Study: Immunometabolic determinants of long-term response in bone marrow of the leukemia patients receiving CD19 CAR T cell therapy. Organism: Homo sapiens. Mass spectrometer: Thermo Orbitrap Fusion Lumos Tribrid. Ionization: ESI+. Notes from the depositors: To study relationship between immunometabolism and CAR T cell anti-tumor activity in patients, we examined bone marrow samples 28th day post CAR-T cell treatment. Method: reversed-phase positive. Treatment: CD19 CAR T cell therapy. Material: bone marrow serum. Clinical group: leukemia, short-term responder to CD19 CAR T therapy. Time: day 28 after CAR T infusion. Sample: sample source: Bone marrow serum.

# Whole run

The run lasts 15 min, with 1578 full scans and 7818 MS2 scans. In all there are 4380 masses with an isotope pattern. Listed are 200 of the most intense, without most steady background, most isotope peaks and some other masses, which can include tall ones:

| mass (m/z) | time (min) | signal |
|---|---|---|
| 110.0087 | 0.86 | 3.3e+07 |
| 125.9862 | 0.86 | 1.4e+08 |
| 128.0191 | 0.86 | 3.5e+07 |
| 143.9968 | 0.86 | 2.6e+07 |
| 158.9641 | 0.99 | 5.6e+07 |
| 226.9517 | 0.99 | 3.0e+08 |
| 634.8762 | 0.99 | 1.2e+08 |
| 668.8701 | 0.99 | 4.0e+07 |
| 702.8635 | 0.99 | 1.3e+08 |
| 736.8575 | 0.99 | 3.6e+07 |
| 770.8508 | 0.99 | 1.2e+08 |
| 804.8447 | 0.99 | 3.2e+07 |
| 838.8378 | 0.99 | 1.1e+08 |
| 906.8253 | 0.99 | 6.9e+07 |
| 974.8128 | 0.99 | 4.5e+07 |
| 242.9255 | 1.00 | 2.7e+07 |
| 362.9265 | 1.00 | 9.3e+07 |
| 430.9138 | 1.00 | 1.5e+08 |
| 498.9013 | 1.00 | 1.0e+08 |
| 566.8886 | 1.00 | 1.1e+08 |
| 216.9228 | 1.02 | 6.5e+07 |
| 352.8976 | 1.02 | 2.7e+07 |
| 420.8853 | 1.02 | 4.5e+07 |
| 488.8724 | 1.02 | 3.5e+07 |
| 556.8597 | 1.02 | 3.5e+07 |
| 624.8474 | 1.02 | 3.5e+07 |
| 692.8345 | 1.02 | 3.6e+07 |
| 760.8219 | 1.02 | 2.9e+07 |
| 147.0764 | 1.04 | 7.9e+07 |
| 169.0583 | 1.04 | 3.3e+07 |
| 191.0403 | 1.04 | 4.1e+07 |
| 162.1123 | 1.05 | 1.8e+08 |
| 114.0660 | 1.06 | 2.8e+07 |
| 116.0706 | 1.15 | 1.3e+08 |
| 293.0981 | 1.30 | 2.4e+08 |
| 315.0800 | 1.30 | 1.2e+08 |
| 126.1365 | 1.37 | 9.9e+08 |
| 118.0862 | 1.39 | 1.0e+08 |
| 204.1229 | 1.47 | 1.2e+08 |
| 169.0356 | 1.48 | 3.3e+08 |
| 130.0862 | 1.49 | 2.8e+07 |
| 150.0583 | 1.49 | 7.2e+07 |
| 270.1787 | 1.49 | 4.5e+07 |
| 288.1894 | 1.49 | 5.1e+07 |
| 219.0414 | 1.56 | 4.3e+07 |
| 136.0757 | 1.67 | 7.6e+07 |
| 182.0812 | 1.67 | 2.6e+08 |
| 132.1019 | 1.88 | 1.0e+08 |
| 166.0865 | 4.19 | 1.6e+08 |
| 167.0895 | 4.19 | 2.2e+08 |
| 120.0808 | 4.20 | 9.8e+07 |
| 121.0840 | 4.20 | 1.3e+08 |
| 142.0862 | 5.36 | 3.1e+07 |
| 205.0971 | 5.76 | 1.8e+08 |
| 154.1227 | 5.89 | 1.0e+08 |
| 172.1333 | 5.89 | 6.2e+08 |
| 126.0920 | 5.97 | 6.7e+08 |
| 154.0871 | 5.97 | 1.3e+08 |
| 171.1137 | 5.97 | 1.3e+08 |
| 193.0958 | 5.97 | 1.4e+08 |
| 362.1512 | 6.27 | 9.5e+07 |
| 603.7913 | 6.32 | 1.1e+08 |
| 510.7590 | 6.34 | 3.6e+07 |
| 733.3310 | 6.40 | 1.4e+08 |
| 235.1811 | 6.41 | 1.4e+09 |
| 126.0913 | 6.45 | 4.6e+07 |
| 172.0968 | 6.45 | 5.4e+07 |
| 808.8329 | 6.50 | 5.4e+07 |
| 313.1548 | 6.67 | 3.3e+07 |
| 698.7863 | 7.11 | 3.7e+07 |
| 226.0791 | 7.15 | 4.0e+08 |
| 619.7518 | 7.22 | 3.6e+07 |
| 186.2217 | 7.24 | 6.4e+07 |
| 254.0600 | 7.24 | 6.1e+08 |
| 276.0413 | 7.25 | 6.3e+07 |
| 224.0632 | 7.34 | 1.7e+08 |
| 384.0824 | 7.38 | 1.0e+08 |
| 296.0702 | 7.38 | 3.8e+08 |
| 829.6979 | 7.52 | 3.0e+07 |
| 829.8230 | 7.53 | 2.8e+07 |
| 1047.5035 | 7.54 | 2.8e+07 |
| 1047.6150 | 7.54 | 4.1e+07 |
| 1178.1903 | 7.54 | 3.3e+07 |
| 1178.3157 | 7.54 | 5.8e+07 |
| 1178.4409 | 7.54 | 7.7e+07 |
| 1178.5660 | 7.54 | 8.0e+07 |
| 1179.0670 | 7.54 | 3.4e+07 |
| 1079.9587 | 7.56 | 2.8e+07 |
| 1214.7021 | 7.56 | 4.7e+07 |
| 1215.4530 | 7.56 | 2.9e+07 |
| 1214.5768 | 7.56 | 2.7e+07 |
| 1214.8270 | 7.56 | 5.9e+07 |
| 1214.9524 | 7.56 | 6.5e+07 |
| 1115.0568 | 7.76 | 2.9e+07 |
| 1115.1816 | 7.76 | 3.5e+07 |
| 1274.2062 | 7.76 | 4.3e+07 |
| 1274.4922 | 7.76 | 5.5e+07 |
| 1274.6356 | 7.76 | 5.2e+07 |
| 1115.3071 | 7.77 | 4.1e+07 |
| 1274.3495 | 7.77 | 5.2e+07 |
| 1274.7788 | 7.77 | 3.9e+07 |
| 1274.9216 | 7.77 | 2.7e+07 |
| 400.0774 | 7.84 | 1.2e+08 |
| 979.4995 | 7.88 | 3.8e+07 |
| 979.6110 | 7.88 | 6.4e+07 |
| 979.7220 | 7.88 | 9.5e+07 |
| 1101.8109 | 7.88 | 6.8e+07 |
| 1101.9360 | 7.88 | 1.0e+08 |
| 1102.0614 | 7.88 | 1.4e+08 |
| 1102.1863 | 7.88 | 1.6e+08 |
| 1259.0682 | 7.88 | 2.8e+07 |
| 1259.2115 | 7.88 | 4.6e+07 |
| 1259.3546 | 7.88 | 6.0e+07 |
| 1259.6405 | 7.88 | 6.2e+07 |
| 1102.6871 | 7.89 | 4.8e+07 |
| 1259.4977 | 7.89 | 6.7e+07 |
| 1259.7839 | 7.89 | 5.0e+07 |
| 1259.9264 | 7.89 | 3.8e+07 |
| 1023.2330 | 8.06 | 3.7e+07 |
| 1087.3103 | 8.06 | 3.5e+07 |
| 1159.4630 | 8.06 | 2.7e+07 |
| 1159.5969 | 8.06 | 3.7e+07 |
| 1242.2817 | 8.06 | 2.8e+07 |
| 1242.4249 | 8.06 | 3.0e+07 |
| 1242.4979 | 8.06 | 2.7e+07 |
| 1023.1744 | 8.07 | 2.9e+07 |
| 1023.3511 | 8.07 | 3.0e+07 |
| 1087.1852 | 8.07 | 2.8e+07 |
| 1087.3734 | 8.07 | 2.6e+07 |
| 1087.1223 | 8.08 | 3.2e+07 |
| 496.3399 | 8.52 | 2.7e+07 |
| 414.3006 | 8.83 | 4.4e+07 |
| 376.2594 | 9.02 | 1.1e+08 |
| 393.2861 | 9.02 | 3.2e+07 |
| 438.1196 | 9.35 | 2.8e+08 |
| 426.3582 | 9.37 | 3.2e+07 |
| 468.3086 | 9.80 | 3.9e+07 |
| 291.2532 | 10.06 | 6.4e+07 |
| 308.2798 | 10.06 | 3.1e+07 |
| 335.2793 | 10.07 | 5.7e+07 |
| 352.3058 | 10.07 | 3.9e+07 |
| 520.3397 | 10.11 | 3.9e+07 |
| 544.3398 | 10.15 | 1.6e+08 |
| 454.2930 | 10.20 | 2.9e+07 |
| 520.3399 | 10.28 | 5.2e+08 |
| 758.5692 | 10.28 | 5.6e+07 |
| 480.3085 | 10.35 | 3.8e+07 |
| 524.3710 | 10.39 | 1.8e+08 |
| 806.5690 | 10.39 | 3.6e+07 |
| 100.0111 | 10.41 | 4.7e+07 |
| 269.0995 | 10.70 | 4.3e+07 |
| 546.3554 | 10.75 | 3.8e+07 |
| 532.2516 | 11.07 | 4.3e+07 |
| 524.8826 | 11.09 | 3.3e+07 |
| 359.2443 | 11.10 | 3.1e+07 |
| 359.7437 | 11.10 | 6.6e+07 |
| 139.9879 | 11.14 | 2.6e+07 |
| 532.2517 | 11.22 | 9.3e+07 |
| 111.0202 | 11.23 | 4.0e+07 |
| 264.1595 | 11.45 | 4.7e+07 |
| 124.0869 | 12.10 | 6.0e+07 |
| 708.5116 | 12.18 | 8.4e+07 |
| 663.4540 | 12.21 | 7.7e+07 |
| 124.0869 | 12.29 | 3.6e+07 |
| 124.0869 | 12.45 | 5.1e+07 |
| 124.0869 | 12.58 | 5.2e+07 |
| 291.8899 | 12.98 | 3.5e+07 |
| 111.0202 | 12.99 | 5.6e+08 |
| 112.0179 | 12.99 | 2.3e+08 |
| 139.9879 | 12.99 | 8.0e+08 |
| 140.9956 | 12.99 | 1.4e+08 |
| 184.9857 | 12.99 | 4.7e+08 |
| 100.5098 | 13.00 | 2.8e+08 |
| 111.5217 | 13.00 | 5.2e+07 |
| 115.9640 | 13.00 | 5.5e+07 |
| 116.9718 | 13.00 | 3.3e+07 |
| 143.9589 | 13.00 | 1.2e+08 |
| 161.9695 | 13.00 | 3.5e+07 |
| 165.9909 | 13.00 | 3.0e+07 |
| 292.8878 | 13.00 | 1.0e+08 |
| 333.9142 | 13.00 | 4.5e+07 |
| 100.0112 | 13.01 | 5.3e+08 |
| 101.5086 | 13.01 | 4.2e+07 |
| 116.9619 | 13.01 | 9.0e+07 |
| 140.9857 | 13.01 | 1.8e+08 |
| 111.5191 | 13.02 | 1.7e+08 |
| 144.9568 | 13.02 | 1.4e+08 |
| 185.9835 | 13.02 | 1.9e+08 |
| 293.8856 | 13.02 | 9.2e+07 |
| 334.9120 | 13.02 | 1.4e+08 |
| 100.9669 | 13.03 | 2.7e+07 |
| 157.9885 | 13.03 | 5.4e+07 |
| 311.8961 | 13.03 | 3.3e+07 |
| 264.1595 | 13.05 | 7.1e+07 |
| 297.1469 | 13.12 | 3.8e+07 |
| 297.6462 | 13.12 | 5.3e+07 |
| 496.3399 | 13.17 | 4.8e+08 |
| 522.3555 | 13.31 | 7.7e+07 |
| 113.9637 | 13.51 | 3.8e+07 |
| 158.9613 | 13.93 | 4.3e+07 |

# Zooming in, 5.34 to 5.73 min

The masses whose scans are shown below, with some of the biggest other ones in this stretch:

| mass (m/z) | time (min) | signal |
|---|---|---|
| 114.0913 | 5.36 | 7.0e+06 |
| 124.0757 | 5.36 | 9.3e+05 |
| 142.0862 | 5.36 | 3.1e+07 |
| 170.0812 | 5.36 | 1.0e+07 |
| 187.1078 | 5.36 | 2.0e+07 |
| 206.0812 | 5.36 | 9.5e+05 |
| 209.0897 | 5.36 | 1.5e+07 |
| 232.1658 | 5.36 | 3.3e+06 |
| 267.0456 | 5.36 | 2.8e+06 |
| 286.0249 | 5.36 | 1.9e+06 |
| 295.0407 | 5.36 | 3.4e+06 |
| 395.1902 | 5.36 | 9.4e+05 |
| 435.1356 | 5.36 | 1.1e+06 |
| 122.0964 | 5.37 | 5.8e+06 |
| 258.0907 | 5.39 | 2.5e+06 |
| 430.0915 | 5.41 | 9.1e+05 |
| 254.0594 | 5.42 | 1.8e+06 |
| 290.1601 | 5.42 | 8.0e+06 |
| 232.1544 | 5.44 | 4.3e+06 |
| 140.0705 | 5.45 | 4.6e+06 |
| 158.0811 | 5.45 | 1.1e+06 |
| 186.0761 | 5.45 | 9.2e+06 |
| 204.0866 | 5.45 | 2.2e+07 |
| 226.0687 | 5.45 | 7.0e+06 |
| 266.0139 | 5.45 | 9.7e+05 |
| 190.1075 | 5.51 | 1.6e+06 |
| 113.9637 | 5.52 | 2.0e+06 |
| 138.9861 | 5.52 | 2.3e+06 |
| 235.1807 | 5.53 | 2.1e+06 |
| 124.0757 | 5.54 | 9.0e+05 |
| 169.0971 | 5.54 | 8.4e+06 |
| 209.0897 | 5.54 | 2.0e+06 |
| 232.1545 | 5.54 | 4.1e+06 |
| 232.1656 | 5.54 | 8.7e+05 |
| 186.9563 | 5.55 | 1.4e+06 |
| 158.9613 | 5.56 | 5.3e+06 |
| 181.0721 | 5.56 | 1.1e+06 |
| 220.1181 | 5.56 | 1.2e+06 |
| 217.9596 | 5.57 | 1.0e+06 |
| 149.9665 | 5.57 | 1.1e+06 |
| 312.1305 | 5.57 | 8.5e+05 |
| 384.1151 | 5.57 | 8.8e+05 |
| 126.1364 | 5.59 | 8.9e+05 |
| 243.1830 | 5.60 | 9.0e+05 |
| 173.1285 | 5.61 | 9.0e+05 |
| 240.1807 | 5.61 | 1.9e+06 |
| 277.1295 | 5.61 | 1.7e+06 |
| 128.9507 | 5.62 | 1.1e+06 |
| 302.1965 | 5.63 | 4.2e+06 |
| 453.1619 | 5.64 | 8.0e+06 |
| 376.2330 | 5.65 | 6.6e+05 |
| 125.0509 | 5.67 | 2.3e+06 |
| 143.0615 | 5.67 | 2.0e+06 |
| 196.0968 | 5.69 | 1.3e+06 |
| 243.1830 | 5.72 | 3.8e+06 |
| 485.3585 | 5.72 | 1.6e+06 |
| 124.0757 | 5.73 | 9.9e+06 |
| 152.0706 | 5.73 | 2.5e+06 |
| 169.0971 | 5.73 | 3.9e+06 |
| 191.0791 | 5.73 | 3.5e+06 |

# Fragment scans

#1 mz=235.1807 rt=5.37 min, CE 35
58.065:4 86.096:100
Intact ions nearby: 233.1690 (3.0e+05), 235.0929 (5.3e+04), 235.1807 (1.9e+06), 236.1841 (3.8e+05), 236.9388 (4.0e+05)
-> Ion C14H23N2O+, likely [M+H]+ of C14H22N2O; structure open. (p = 0.99).
Fragment ions:
86.096 C5H12N+

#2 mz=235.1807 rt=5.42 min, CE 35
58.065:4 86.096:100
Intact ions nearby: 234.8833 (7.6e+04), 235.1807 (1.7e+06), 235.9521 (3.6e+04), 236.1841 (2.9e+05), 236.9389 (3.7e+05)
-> Ion C14H23N2O+, likely [M+H]+ of C14H22N2O; structure open. (p = 0.99).
Fragment ions:
86.096 C5H12N+
58.065 C3H8N+

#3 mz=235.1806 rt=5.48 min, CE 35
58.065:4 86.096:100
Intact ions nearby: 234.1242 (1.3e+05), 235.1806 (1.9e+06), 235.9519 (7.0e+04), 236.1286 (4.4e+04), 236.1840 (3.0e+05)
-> Ion C14H23N2O+, likely [M+H]+ of C14H22N2O; structure open. (p = 0.99).
Fragment ions:
86.096 C5H12N+
58.065 C3H8N+

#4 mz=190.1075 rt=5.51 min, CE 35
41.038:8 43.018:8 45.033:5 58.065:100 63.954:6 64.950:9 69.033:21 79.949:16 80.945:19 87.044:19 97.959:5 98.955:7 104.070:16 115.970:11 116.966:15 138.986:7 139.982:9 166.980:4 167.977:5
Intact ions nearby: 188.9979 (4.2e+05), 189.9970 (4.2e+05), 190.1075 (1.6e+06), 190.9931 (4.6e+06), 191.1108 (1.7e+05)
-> Ion formula C8H16NO4+; adduct and structure open. (p = 0.96).
Fragment ions:
104.070 C4H10NO2+
87.044 C4H7O2+
69.033 C4H5O+
58.065 C3H8N+
45.033 C2H5O+
43.018 C2H3O+
41.038 C3H5+

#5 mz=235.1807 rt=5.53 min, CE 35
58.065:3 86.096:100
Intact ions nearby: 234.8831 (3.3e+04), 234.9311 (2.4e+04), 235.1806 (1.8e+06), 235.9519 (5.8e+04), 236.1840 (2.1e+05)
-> Ion C14H23N2O+, likely [M+H]+ of C14H22N2O; structure open. (p = 0.99).
Fragment ions:
86.096 C5H12N+

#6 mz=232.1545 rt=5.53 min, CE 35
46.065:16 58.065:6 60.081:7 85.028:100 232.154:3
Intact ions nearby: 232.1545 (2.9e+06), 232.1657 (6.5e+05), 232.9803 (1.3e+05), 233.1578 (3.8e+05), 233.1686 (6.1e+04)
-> Ion formula C11H22NO4+; adduct and structure open. (p = 1.00). Class: Fatty Acyls.
Fragment ions:
232.154 precursor
85.028 C4H5O2+
60.081 C3H10N+
58.065 C3H8N+
46.065 C2H8N+

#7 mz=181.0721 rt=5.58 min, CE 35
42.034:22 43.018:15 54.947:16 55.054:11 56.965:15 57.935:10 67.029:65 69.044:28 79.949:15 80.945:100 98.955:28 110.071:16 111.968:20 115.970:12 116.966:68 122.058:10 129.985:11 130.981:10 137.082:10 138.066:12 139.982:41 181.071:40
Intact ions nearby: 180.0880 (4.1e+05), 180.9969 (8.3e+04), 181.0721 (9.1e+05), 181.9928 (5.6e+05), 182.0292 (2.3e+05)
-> Tentatively Theobromine, Cn1cnc2c1c(=O)[nH]c(=O)n2C (C7H8N4O2, [M+H]+). Some main peaks are unassigned, so the spectrum may be mixed.

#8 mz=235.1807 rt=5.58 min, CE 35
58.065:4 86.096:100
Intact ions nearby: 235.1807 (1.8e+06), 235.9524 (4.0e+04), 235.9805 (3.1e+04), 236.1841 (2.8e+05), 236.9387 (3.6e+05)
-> Ion C14H23N2O+, likely [M+H]+ of C14H22N2O; structure open. (p = 0.99).
Fragment ions:
86.096 C5H12N+

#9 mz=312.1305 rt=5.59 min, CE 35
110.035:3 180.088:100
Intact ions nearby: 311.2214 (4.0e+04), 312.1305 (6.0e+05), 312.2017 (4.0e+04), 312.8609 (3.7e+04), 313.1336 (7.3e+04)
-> Ion C12H18N5O5+, likely [M+H]+ of C12H17N5O5; structure open. (p = 0.95). Class: Purine nucleosides.
Fragment ions:
180.088 C7H10N5O+

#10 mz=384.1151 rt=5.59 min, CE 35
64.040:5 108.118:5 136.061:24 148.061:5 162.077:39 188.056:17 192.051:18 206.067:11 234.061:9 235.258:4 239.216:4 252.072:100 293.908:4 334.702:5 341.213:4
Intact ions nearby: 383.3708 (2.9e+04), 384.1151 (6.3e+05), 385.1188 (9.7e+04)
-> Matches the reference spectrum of S-N6-succinyladenosine. Formula C14H17N5O8, ion [M+H]+, structure O=C(O)CC(Nc1ncnc2c1ncn2C1OC(CO)C(O)C1O)C(=O)O. (Purine nucleosides).
Fragment ions:
252.072 C9H10N5O4+
234.061 C9H8N5O3+
206.067 C8H8N5O2+
192.051 C7H6N5O2+
188.056 C8H6N5O+
162.077 C7H8N5+
148.061 C6H6N5+
136.061 C5H6N5+ protonated adenine

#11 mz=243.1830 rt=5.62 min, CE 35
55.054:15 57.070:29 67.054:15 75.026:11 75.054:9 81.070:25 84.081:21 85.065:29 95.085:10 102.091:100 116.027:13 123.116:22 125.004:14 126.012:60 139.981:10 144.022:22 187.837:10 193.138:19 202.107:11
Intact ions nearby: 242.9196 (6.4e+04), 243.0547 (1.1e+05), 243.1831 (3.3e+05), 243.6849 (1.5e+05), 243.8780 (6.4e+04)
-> Unassigned. The spectrum may be mixed.

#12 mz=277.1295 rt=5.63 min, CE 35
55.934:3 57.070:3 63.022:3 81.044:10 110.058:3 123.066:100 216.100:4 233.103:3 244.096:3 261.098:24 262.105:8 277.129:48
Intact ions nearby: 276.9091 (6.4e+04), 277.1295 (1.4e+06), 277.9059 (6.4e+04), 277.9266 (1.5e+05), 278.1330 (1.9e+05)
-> Ion formula C13H17N4O3+; adduct and structure open. (p = 1.00). Class: Phenols.
Fragment ions:
277.129 precursor
261.098 C12H13N4O3+
123.066 C5H7N4+
81.044 C4H5N2+

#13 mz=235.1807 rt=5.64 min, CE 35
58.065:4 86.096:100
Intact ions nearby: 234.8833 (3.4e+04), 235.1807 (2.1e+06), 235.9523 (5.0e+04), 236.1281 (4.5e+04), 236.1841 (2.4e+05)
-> Ion C14H23N2O+, likely [M+H]+ of C14H22N2O; structure open. (p = 0.99).
Fragment ions:
86.096 C5H12N+

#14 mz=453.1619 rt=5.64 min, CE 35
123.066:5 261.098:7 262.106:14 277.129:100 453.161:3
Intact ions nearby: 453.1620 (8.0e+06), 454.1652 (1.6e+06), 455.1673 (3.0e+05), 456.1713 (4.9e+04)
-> Ion C19H25N4O9+, likely [M+H]+ of C19H24N4O9; structure open. (p = 0.91). Class: Organooxygen compounds.
Fragment ions:
453.161 precursor
277.129 C13H17N4O3+
262.106 C12H14N4O3+•
261.098 C12H13N4O3+
123.066 C5H7N4+

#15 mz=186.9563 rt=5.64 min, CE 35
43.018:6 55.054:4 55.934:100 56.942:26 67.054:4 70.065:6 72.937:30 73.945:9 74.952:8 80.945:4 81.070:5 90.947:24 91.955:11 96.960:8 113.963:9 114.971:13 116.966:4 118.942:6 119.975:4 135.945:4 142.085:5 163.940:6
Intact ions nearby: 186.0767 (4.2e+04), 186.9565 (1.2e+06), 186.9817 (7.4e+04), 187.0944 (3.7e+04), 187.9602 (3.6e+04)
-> Likely inorganic or metal-containing ion. (p = 0.80)

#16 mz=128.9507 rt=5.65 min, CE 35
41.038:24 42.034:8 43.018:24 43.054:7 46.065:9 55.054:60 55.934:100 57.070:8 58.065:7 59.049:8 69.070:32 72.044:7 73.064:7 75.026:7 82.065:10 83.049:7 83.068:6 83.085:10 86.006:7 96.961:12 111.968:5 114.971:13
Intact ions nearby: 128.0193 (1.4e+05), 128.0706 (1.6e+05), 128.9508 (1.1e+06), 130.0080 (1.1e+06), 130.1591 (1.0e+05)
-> Unassigned.

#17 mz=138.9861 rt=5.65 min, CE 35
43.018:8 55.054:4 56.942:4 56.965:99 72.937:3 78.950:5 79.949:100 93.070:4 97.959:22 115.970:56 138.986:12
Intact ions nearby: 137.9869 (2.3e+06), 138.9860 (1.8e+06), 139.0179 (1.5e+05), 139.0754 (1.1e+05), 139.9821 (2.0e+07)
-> Likely inorganic or metal-containing ion. (p = 0.80)

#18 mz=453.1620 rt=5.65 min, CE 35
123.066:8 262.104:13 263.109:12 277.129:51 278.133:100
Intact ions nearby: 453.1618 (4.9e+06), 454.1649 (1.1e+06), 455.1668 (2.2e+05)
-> Best ion formula, uncertain: C19H25N4O9+. This scan alone may not settle the call.

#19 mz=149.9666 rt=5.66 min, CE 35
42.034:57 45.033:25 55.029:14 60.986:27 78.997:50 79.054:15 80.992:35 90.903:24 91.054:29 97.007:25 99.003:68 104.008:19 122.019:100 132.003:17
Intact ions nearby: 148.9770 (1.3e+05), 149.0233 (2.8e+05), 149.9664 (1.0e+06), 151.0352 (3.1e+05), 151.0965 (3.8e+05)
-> No annotation.

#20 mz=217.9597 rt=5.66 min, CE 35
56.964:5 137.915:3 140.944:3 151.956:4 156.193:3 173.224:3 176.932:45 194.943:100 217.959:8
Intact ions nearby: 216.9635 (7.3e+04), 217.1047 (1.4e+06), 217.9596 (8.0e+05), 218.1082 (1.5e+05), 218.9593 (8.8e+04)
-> Probably not a sample metabolite as such: salt cluster ion, C4H7NO3NaK2+. (p = 0.97)

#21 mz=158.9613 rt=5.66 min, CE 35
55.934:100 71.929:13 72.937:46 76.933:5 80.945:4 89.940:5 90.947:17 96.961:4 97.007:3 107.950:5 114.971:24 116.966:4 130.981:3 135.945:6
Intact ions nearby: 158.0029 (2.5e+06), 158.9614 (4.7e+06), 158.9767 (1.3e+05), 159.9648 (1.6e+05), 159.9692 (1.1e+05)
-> Likely salt cluster ion. (p = 0.80)

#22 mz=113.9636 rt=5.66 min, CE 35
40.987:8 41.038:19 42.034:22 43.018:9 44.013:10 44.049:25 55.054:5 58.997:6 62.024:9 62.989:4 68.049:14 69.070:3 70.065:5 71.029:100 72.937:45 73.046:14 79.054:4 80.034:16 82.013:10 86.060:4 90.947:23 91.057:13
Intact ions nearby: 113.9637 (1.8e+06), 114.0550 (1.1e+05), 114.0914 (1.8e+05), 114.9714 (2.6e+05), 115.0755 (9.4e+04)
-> No confident match or formula.

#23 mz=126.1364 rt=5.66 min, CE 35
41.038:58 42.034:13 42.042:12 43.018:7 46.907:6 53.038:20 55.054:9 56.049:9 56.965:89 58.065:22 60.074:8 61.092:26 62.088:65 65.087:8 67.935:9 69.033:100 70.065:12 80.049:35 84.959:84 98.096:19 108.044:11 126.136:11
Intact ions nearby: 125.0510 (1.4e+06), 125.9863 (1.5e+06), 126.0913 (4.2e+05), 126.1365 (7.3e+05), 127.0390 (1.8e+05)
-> Unknown. The spectrum may be mixed.

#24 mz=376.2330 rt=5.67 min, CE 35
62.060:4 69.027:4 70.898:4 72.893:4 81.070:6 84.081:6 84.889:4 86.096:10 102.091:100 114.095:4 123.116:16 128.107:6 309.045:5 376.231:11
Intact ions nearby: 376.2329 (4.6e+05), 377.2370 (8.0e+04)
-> Best ion formula, uncertain: C18H34NO7+. (p = 0.58).
Fragment ions:
376.231 precursor
128.107 C7H14NO+
123.116 C9H15+
102.091 C5H12NO+
86.096 C5H12N+
84.081 C5H10N+
81.070 C6H9+

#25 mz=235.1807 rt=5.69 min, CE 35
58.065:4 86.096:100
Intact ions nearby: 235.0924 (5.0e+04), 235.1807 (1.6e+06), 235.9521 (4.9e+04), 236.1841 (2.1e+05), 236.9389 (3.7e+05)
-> Ion C14H23N2O+, likely [M+H]+ of C14H22N2O; structure open. (p = 0.99).
Fragment ions:
86.096 C5H12N+
58.065 C3H8N+

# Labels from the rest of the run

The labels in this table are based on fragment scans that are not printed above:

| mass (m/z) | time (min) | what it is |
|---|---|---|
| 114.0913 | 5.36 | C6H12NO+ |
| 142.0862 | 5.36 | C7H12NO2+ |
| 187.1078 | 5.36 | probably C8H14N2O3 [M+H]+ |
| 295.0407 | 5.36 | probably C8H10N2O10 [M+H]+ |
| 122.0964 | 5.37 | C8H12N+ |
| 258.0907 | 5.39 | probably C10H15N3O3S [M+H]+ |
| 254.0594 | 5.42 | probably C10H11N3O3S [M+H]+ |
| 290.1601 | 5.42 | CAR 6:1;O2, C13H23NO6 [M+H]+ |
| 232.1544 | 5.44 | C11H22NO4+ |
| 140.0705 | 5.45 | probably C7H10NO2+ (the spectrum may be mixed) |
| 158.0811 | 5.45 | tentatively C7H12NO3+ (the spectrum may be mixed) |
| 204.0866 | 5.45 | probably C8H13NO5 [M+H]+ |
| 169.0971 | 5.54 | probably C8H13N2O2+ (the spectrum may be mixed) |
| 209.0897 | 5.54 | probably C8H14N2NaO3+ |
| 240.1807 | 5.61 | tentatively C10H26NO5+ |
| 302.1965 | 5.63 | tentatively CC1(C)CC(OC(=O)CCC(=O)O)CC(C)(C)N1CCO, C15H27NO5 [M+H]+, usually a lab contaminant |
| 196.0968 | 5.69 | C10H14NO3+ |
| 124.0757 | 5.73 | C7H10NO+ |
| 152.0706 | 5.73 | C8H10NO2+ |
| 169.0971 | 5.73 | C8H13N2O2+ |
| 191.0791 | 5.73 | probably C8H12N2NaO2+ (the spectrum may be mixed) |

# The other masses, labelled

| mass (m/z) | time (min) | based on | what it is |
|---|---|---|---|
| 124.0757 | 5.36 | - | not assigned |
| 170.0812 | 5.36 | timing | probably [M+H-NH3]+ of the molecule that gives 187.1078 (C8H14N2O3) |
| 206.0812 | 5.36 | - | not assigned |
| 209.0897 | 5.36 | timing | probably [M+Na]+ of the molecule that gives 187.1078 (C8H14N2O3) |
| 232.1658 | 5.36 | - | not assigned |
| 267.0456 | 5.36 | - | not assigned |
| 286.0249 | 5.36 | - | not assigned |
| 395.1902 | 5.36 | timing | probably [2M+Na]+ of the molecule that gives 187.1078 (C8H14N2O3) |
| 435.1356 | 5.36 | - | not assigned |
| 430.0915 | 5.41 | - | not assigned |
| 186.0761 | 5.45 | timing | probably [M+H-H2O]+ of the molecule that gives 204.0866 (C8H13NO5) |
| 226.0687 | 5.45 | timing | probably [M+Na]+ of the molecule that gives 204.0866 (C8H13NO5) |
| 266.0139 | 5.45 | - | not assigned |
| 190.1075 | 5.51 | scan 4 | C8H16NO4+ |
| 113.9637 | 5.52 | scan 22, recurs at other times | not assigned (perhaps background, or a peak's tail) |
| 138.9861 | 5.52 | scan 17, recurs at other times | probably an inorganic or metal-containing ion (perhaps background, or a peak's tail) |
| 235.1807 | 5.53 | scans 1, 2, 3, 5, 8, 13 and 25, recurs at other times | probably C14H22N2O [M+H]+ (perhaps background, or a peak's tail) |
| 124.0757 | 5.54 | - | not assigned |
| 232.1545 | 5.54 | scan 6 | C11H22NO4+ |
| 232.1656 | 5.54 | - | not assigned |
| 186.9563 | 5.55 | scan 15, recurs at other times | probably an inorganic or metal-containing ion (perhaps background, or a peak's tail) |
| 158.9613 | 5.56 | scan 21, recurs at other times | probably a salt cluster ion (perhaps background, or a peak's tail) |
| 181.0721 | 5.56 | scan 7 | tentatively Theobromine, C7H8N4O2 [M+H]+ (the spectrum may be mixed) |
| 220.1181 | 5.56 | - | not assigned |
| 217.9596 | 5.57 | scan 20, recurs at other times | probably a salt cluster ion (perhaps background, or a peak's tail) |
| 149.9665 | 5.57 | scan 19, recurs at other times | not assigned (perhaps background, or a peak's tail) |
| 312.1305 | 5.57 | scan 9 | probably C12H17N5O5 [M+H]+ |
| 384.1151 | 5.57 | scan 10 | putatively S-N6-succinyladenosine, C14H17N5O8 [M+H]+ |
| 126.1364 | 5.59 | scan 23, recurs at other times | not assigned (perhaps background, or a peak's tail) |
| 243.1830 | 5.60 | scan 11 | not assigned |
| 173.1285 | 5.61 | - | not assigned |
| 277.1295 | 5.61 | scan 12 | C13H17N4O3+ |
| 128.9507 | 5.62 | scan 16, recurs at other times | not assigned (perhaps background, or a peak's tail) |
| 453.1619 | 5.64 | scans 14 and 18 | probably C19H24N4O9 [M+H]+ |
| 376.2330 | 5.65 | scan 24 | tentatively C18H34NO7+ |
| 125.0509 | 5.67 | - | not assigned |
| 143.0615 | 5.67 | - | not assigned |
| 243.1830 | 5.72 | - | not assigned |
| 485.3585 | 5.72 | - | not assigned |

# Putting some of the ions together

- At 5.36 min, 4 masses probably come from one molecule, C8H14N2O3: 187.1078 [M+H]+, 209.0897 [M+Na]+, 395.1902 [2M+Na]+ and 170.0812 [M+H-NH3]+.
- At 5.45 min, 3 masses probably come from one molecule, C8H13NO5: 204.0866 [M+H]+, 226.0687 [M+Na]+ and 186.0761 [M+H-H2O]+.